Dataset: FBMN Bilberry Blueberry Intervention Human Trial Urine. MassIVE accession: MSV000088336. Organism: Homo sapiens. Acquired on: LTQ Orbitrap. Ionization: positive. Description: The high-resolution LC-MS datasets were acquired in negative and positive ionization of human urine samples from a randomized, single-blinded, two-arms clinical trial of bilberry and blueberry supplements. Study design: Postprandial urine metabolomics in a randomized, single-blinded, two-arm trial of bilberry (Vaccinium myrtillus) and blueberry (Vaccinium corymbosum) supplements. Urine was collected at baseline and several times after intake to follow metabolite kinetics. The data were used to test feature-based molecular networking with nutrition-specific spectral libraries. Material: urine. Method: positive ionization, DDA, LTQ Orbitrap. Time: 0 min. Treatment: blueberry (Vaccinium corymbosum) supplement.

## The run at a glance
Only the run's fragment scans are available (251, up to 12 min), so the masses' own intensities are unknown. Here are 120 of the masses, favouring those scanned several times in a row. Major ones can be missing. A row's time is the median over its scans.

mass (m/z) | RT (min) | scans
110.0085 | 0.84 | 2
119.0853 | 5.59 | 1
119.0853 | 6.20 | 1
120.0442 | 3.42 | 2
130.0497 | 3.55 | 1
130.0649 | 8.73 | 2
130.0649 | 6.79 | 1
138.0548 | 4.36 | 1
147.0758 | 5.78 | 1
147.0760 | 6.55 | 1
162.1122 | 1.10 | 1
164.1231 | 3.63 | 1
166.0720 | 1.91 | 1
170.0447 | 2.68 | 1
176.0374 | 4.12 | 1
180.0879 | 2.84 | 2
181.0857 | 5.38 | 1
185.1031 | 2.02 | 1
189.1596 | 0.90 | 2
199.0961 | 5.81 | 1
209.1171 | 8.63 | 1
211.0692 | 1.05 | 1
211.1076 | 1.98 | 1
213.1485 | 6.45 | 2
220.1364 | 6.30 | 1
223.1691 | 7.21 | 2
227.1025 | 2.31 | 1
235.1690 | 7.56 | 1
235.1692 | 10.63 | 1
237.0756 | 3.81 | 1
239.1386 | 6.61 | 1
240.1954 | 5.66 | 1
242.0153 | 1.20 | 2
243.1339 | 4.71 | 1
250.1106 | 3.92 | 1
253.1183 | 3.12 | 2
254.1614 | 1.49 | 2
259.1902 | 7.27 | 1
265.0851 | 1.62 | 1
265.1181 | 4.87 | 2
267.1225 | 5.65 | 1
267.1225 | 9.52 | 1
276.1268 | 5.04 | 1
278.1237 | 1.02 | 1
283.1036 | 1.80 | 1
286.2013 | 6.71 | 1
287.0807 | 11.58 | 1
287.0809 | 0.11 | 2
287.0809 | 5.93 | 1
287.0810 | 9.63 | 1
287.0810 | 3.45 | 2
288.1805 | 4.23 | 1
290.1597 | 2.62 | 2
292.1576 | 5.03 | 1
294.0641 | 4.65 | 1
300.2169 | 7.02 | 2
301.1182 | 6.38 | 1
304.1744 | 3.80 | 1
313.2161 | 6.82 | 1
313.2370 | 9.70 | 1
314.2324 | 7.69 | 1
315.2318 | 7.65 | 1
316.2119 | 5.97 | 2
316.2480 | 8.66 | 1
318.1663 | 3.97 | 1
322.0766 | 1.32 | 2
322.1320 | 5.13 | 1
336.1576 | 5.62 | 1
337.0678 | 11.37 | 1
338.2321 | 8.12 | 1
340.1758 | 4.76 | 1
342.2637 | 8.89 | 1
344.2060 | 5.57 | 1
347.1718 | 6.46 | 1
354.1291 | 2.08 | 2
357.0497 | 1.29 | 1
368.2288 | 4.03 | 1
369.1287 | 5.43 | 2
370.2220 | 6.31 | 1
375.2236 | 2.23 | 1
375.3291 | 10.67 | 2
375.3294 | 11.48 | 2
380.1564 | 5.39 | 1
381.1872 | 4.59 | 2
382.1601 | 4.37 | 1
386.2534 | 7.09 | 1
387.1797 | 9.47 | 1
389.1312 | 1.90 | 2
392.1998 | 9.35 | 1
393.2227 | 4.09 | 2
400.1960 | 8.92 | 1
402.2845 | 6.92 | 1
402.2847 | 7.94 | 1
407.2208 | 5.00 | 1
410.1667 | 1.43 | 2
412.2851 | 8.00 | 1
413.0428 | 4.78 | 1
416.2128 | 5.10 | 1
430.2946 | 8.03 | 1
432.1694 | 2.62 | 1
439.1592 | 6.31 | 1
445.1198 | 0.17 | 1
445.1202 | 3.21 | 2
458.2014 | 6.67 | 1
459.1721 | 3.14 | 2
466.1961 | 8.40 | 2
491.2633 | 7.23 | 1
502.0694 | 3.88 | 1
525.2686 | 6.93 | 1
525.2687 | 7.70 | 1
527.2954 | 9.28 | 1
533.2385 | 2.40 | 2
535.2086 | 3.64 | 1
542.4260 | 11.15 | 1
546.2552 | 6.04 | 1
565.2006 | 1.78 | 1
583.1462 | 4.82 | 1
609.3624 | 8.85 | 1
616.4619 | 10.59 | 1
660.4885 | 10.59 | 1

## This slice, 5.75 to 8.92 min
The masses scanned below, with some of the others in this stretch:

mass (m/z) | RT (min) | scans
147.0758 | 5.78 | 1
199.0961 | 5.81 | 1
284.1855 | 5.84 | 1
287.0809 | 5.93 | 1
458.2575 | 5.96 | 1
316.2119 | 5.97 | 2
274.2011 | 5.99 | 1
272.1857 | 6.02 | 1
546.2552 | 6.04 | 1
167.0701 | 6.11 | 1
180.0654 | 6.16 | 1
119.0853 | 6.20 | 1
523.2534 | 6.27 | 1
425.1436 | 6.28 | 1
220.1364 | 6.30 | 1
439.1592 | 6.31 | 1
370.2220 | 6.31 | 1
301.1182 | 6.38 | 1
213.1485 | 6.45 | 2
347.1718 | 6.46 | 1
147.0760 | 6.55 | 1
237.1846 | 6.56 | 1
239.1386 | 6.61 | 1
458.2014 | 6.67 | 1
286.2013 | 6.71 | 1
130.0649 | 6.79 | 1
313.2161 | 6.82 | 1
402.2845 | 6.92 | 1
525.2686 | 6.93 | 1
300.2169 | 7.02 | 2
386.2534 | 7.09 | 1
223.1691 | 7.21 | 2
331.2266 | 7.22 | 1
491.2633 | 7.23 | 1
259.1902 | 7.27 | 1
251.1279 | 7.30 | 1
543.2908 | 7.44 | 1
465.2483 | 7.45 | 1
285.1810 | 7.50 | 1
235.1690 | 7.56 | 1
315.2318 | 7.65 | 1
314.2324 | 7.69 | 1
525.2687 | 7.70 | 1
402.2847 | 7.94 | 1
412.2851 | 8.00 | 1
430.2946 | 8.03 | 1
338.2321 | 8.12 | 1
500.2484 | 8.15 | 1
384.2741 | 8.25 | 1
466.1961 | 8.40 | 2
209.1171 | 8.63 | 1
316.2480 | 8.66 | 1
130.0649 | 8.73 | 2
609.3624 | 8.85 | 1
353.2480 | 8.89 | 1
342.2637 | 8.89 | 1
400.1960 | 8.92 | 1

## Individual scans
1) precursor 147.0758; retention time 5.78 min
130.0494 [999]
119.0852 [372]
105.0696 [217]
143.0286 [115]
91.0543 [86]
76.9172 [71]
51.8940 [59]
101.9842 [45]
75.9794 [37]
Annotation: Likely Glutamine, NC(=O)CCC(N)C(=O)O or a close isomer (C5H10N2O3, [M+H]+).
Assigned peaks:
- 130.0494 C5H8NO3+ loss of NH3
Ranked candidates for C5H10N2O3 [M+H]+:
- Glutamine, NC(=O)CCC(N)C(=O)O 46%
- other 54%

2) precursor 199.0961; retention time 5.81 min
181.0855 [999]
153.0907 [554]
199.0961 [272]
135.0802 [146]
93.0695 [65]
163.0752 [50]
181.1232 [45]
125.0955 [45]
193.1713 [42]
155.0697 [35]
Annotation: C10H15O4+; most likely C10H14O4 as [M+H]+. No structure assigned.
Assigned peaks:
- 199.0961 precursor
- 181.0855 C10H13O3+ loss of H2O
- 163.0752 C10H11O2+ loss of 2 H2O
- 153.0907 C9H13O2+ loss of CH2O2
- 135.0802 C9H11O+ loss of CH2O2 + H2O
- 125.0955 C8H13O+ loss of C2H2O3
- 93.0695 C7H9+

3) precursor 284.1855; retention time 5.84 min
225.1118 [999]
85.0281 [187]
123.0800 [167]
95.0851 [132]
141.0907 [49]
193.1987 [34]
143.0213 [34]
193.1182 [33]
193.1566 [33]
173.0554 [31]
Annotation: The ion is C15H26NO4+. Class: Fatty Acyls.
Assigned peaks:
- 225.1118 C12H17O4+ loss of C3H9N
- 141.0907 C8H13O2+
- 123.0800 C8H11O+
- 95.0851 C7H11+
- 85.0281 C4H5O2+

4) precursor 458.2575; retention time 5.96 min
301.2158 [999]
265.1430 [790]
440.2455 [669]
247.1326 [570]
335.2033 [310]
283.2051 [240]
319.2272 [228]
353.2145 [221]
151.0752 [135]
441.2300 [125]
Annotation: Ion formula probably C23H40NO6S+.
Assigned peaks:
- 441.2300 C23H37O6S+ loss of NH3
- 440.2455 C23H38NO5S+ loss of H2O
- 353.2145 C20H33O3S+
- 335.2033 C20H31O2S+
- 319.2272 C20H31O3+
- 301.2158 C20H29O2+
- 283.2051 C20H27O+
- 265.1430 C15H21O4+
- 247.1326 C15H19O3+
- 151.0752 C9H11O2+
Ranked candidates for C23H39NO6S [M+H]+:
- eLTB3, CCCCCC=CCC(O)CC=CC=CC(SCC(N)C(=O)O)C(O)CCCC(=O)O 8%
- CCCCCC(O)C=CC1C(SCC(N)C(=O)O)CC(=O)C1CCCCCCC(=O)O (in silico) 5%
- other 87%

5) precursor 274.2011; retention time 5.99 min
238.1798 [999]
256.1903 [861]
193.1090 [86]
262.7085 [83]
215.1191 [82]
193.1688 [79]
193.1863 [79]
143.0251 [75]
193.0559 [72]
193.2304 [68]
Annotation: The ion is C14H28NO4+.
Assigned peaks:
- 256.1903 C14H26NO3+ loss of H2O
- 238.1798 C14H24NO2+ loss of 2 H2O

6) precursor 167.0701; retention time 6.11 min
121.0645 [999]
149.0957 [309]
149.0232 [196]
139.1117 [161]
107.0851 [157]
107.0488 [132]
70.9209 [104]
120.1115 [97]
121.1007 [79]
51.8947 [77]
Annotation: C9H11O3+; most likely C9H10O3 as [M+H]+. No structure assigned.
Assigned peaks:
- 121.0645 C8H9O+ loss of CH2O2
- 107.0488 C7H7O+ loss of C2H4O2
Ranked candidates for C9H10O3 [M+H]+:
- Mandelic Acid, Methyl Ester, COC(=O)C(O)c1ccccc1 9%
- (2-Methylphenoxy)acetic acid, Cc1ccccc1OCC(=O)O 4%
- other 87%

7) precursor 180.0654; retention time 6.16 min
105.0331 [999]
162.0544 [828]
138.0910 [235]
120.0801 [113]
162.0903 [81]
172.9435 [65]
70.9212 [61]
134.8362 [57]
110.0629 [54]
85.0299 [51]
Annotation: Tentatively Hippuric acid, O=C(O)CNC(=O)c1ccccc1 (C9H9NO3, [M+H]+). Class: Benzene and substituted derivatives.
Assigned peaks:
- 162.0544 C9H8NO2+ loss of H2O
- 105.0331 C7H5O+ loss of C2H5NO2
Ranked candidates for C9H9NO3 [M+H]+:
- Hippuric acid, O=C(O)CNC(=O)c1ccccc1 57%
- other 43%

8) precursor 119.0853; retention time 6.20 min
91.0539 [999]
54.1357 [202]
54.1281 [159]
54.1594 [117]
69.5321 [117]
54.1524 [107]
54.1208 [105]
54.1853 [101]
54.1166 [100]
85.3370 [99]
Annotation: The ion is C9H11+. Much of the strong signal is not assigned to this ion.

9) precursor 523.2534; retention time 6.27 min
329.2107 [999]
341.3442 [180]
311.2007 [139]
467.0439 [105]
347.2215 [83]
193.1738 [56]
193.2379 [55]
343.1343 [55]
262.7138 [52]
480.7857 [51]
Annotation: C27H39O10+; most likely C27H38O10 as [M+H]+. No structure assigned.
Assigned peaks:
- 347.2215 C21H31O4+
- 329.2107 C21H29O3+
- 311.2007 C21H27O2+

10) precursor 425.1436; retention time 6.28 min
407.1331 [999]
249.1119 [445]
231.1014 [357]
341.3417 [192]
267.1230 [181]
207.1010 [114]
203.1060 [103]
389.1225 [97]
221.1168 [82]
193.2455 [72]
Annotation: The ion is C20H25O10+.
Assigned peaks:
- 407.1331 C20H23O9+ loss of H2O
- 389.1225 C20H21O8+ loss of 2 H2O
- 267.1230 C14H19O5+
- 249.1119 C14H17O4+
- 231.1014 C14H15O3+
- 221.1168 C13H17O3+
- 207.1010 C12H15O3+
- 203.1060 C13H15O2+

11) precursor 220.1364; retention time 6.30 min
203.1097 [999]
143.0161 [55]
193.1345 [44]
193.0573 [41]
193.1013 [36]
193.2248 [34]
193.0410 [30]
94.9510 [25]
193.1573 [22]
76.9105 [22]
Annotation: Ion formula probably C10H22NO2S+.
Assigned peaks:
- 203.1097 C10H19O2S+ loss of NH3

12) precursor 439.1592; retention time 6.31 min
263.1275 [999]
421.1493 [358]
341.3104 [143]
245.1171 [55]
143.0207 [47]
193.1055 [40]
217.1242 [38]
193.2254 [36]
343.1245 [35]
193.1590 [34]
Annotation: C21H27O10+; most likely C21H26O10 as [M+H]+. No structure assigned.
Assigned peaks:
- 421.1493 C21H25O9+ loss of H2O
- 263.1275 C15H19O4+
- 245.1171 C15H17O3+

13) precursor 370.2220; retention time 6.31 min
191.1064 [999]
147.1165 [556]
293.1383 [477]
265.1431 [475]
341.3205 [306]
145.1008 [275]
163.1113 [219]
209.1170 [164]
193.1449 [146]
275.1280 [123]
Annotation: The ion is C19H32NO6+.
Assigned peaks:
- 293.1383 C16H21O5+
- 275.1280 C16H19O4+
- 265.1431 C15H21O4+
- 209.1170 C12H17O3+
- 193.1449 C12H19NO+•
- 191.1064 C12H15O2+
- 163.1113 C11H15O+
- 147.1165 C11H15+
- 145.1008 C11H13+

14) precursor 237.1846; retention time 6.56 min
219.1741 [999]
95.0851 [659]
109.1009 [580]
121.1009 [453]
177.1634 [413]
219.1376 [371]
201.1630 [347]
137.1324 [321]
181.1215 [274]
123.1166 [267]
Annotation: The ion is C15H25O2+. Class: Prenol lipids.
Assigned peaks:
- 219.1741 C15H23O+ loss of H2O
- 201.1630 C15H21+ loss of 2 H2O
- 181.1215 C11H17O2+ loss of C4H8
- 177.1634 C13H21+ loss of C2H4O2
- 137.1324 C10H17+
- 123.1166 C9H15+
- 121.1009 C9H13+
- 109.1009 C8H13+
- 95.0851 C7H11+

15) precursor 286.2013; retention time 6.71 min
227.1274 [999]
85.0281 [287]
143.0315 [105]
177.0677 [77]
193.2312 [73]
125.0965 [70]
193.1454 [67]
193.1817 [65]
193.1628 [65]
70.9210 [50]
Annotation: The ion is C15H28NO4+.
Assigned peaks:
- 227.1274 C12H19O4+ loss of C3H9N
- 125.0965 C8H13O+
- 85.0281 C4H5O2+

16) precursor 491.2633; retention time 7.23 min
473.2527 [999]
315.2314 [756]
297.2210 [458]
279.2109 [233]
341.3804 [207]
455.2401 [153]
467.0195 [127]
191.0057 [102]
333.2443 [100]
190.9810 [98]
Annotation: The ion is C27H39O8+.
Assigned peaks:
- 473.2527 C27H37O7+ loss of H2O
- 455.2401 C27H35O6+ loss of 2 H2O
- 315.2314 C21H31O2+
- 297.2210 C21H29O+
- 279.2109 C21H27+
- 190.9810 C5H3O8+

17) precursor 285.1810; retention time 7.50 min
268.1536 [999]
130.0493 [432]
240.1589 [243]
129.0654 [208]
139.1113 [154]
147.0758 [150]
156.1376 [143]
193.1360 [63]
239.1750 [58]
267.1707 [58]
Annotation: The ion is C14H25N2O4+.
Assigned peaks:
- 268.1536 C14H22NO4+ loss of NH3
- 267.1707 C14H23N2O3+ loss of H2O
- 240.1589 C13H22NO3+ loss of CH3NO
- 239.1750 C13H23N2O2+ loss of CH2O2
- 156.1376 C9H18NO+
- 147.0758 C5H11N2O3+
- 139.1113 C9H15O+
- 130.0493 C5H8NO3+
- 129.0654 C5H9N2O2+

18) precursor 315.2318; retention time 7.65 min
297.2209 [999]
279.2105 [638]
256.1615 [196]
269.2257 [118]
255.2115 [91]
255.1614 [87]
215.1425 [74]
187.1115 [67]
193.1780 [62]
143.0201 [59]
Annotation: The ion is C21H31O2+. Class: Steroids and steroid derivatives.
Assigned peaks:
- 297.2209 C21H29O+ loss of H2O
- 279.2105 C21H27+ loss of 2 H2O
- 269.2257 C20H29+ loss of CH2O2
- 215.1425 C15H19O+
- 187.1115 C13H15O+

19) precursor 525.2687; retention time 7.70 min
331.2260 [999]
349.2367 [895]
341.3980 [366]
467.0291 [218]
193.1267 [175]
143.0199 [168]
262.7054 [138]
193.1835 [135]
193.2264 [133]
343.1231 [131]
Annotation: Ion formula probably C27H41O10+.
Assigned peaks:
- 349.2367 C21H33O4+
- 331.2260 C21H31O3+

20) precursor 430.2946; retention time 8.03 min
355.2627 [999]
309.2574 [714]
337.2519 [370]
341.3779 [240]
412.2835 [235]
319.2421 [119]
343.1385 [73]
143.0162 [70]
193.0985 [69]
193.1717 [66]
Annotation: The ion is C26H40NO4+. Class: Steroids and steroid derivatives.
Assigned peaks:
- 412.2835 C26H38NO3+ loss of H2O
- 355.2627 C24H35O2+ loss of C2H5NO2
- 337.2519 C24H33O+ loss of C2H7NO3
- 319.2421 C24H31+
- 309.2574 C23H33+
Ranked candidates for C26H41NO5 [M+H-H2O]+:
- CC(CCC(=O)NCC(=O)O)C1CCC2C3CCC4CC(O)CCC4(C)C3CC(=O)C12C (in silico) 11%
- other 89%

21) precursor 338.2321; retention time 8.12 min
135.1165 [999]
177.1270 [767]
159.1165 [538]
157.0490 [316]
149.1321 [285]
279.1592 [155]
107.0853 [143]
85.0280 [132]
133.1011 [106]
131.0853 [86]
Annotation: The ion is C19H32NO4+.
Assigned peaks:
- 279.1592 C16H23O4+ loss of C3H9N
- 177.1270 C12H17O+
- 159.1165 C12H15+
- 157.0490 C7H9O4+
- 149.1321 C11H17+
- 135.1165 C10H15+
- 133.1011 C10H13+
- 131.0853 C10H11+
- 107.0853 C8H11+
- 85.0280 C4H5O2+

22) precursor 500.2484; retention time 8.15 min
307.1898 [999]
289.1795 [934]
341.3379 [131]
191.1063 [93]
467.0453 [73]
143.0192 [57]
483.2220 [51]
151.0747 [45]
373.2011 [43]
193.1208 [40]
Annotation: C24H38NO10+; most likely C24H34O10 as [M+NH4]+. No structure assigned.
Assigned peaks:
- 483.2220 C24H35O10+ loss of NH3
- 373.2011 C22H29O5+
- 307.1898 C18H27O4+
- 289.1795 C18H25O3+
- 191.1063 C12H15O2+
- 151.0747 C9H11O2+

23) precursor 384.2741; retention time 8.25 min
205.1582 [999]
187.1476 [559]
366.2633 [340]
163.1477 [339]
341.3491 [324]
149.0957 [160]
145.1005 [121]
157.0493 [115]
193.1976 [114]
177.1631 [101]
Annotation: The ion is C21H38NO5+.
Assigned peaks:
- 366.2633 C21H36NO4+ loss of H2O
- 205.1582 C14H21O+
- 187.1476 C14H19+
- 177.1631 C13H21+
- 163.1477 C12H19+
- 157.0493 C7H9O4+
- 149.0957 C10H13O+
- 145.1005 C11H13+

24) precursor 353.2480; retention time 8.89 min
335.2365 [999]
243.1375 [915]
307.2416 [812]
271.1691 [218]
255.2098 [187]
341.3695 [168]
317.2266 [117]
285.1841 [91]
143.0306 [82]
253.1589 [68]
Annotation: Ion formula probably C24H33O2+.
Assigned peaks:
- 335.2365 C24H31O+ loss of H2O
- 317.2266 C24H29+ loss of 2 H2O
- 307.2416 C23H31+ loss of CH2O2
- 285.1841 C19H25O2+ loss of C5H8
- 271.1691 C18H23O2+ loss of C6H10
- 255.2098 C19H27+ loss of C5H6O2
- 253.1589 C18H21O+
- 243.1375 C16H19O2+

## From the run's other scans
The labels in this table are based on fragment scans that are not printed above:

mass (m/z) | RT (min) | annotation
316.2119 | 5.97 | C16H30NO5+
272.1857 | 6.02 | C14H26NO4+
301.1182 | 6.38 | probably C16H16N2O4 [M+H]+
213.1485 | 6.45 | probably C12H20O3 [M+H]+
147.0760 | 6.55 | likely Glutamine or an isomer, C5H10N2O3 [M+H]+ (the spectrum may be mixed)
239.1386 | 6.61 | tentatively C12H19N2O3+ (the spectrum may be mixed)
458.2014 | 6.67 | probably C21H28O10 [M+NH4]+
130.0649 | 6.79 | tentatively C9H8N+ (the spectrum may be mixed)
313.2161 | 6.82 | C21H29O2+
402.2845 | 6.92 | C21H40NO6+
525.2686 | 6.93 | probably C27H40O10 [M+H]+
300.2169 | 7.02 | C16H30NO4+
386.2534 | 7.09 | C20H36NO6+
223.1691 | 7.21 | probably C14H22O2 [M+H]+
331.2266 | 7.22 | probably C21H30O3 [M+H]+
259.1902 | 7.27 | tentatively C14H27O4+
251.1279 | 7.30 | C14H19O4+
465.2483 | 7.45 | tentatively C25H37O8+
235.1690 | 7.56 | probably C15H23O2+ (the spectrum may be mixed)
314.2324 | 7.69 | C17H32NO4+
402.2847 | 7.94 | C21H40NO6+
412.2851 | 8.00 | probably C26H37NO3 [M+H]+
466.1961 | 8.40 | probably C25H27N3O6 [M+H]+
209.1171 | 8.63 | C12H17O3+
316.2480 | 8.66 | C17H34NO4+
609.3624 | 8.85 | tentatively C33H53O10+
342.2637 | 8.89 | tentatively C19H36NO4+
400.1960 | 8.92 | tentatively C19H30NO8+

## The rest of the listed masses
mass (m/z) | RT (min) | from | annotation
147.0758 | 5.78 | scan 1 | likely Glutamine or an isomer, C5H10N2O3 [M+H]+
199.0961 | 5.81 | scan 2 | probably C10H14O4 [M+H]+
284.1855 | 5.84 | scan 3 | C15H26NO4+
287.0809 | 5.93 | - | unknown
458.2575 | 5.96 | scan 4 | tentatively C23H40NO6S+
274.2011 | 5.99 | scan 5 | C14H28NO4+
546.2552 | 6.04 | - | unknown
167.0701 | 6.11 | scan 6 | probably C9H10O3 [M+H]+
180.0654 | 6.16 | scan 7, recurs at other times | tentatively Hippuric acid, C9H9NO3 [M+H]+ (perhaps background, or a peak's tail)
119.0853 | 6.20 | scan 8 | probably C9H11+ (the spectrum may be mixed)
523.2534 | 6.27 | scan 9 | probably C27H38O10 [M+H]+
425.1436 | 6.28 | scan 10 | C20H25O10+
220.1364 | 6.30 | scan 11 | tentatively C10H22NO2S+
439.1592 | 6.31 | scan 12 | probably C21H26O10 [M+H]+
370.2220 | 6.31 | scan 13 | C19H32NO6+
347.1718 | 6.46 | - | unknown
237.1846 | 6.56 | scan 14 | C15H25O2+
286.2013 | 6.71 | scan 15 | C15H28NO4+
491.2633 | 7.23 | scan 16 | C27H39O8+
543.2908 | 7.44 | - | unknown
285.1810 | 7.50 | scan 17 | C14H25N2O4+
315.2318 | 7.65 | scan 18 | C21H31O2+
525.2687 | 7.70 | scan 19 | tentatively C27H41O10+
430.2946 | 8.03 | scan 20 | C26H40NO4+
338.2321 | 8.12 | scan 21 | C19H32NO4+
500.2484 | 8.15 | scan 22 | probably C24H34O10 [M+NH4]+
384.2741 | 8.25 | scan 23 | C21H38NO5+
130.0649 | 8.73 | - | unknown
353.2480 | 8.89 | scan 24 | tentatively C24H33O2+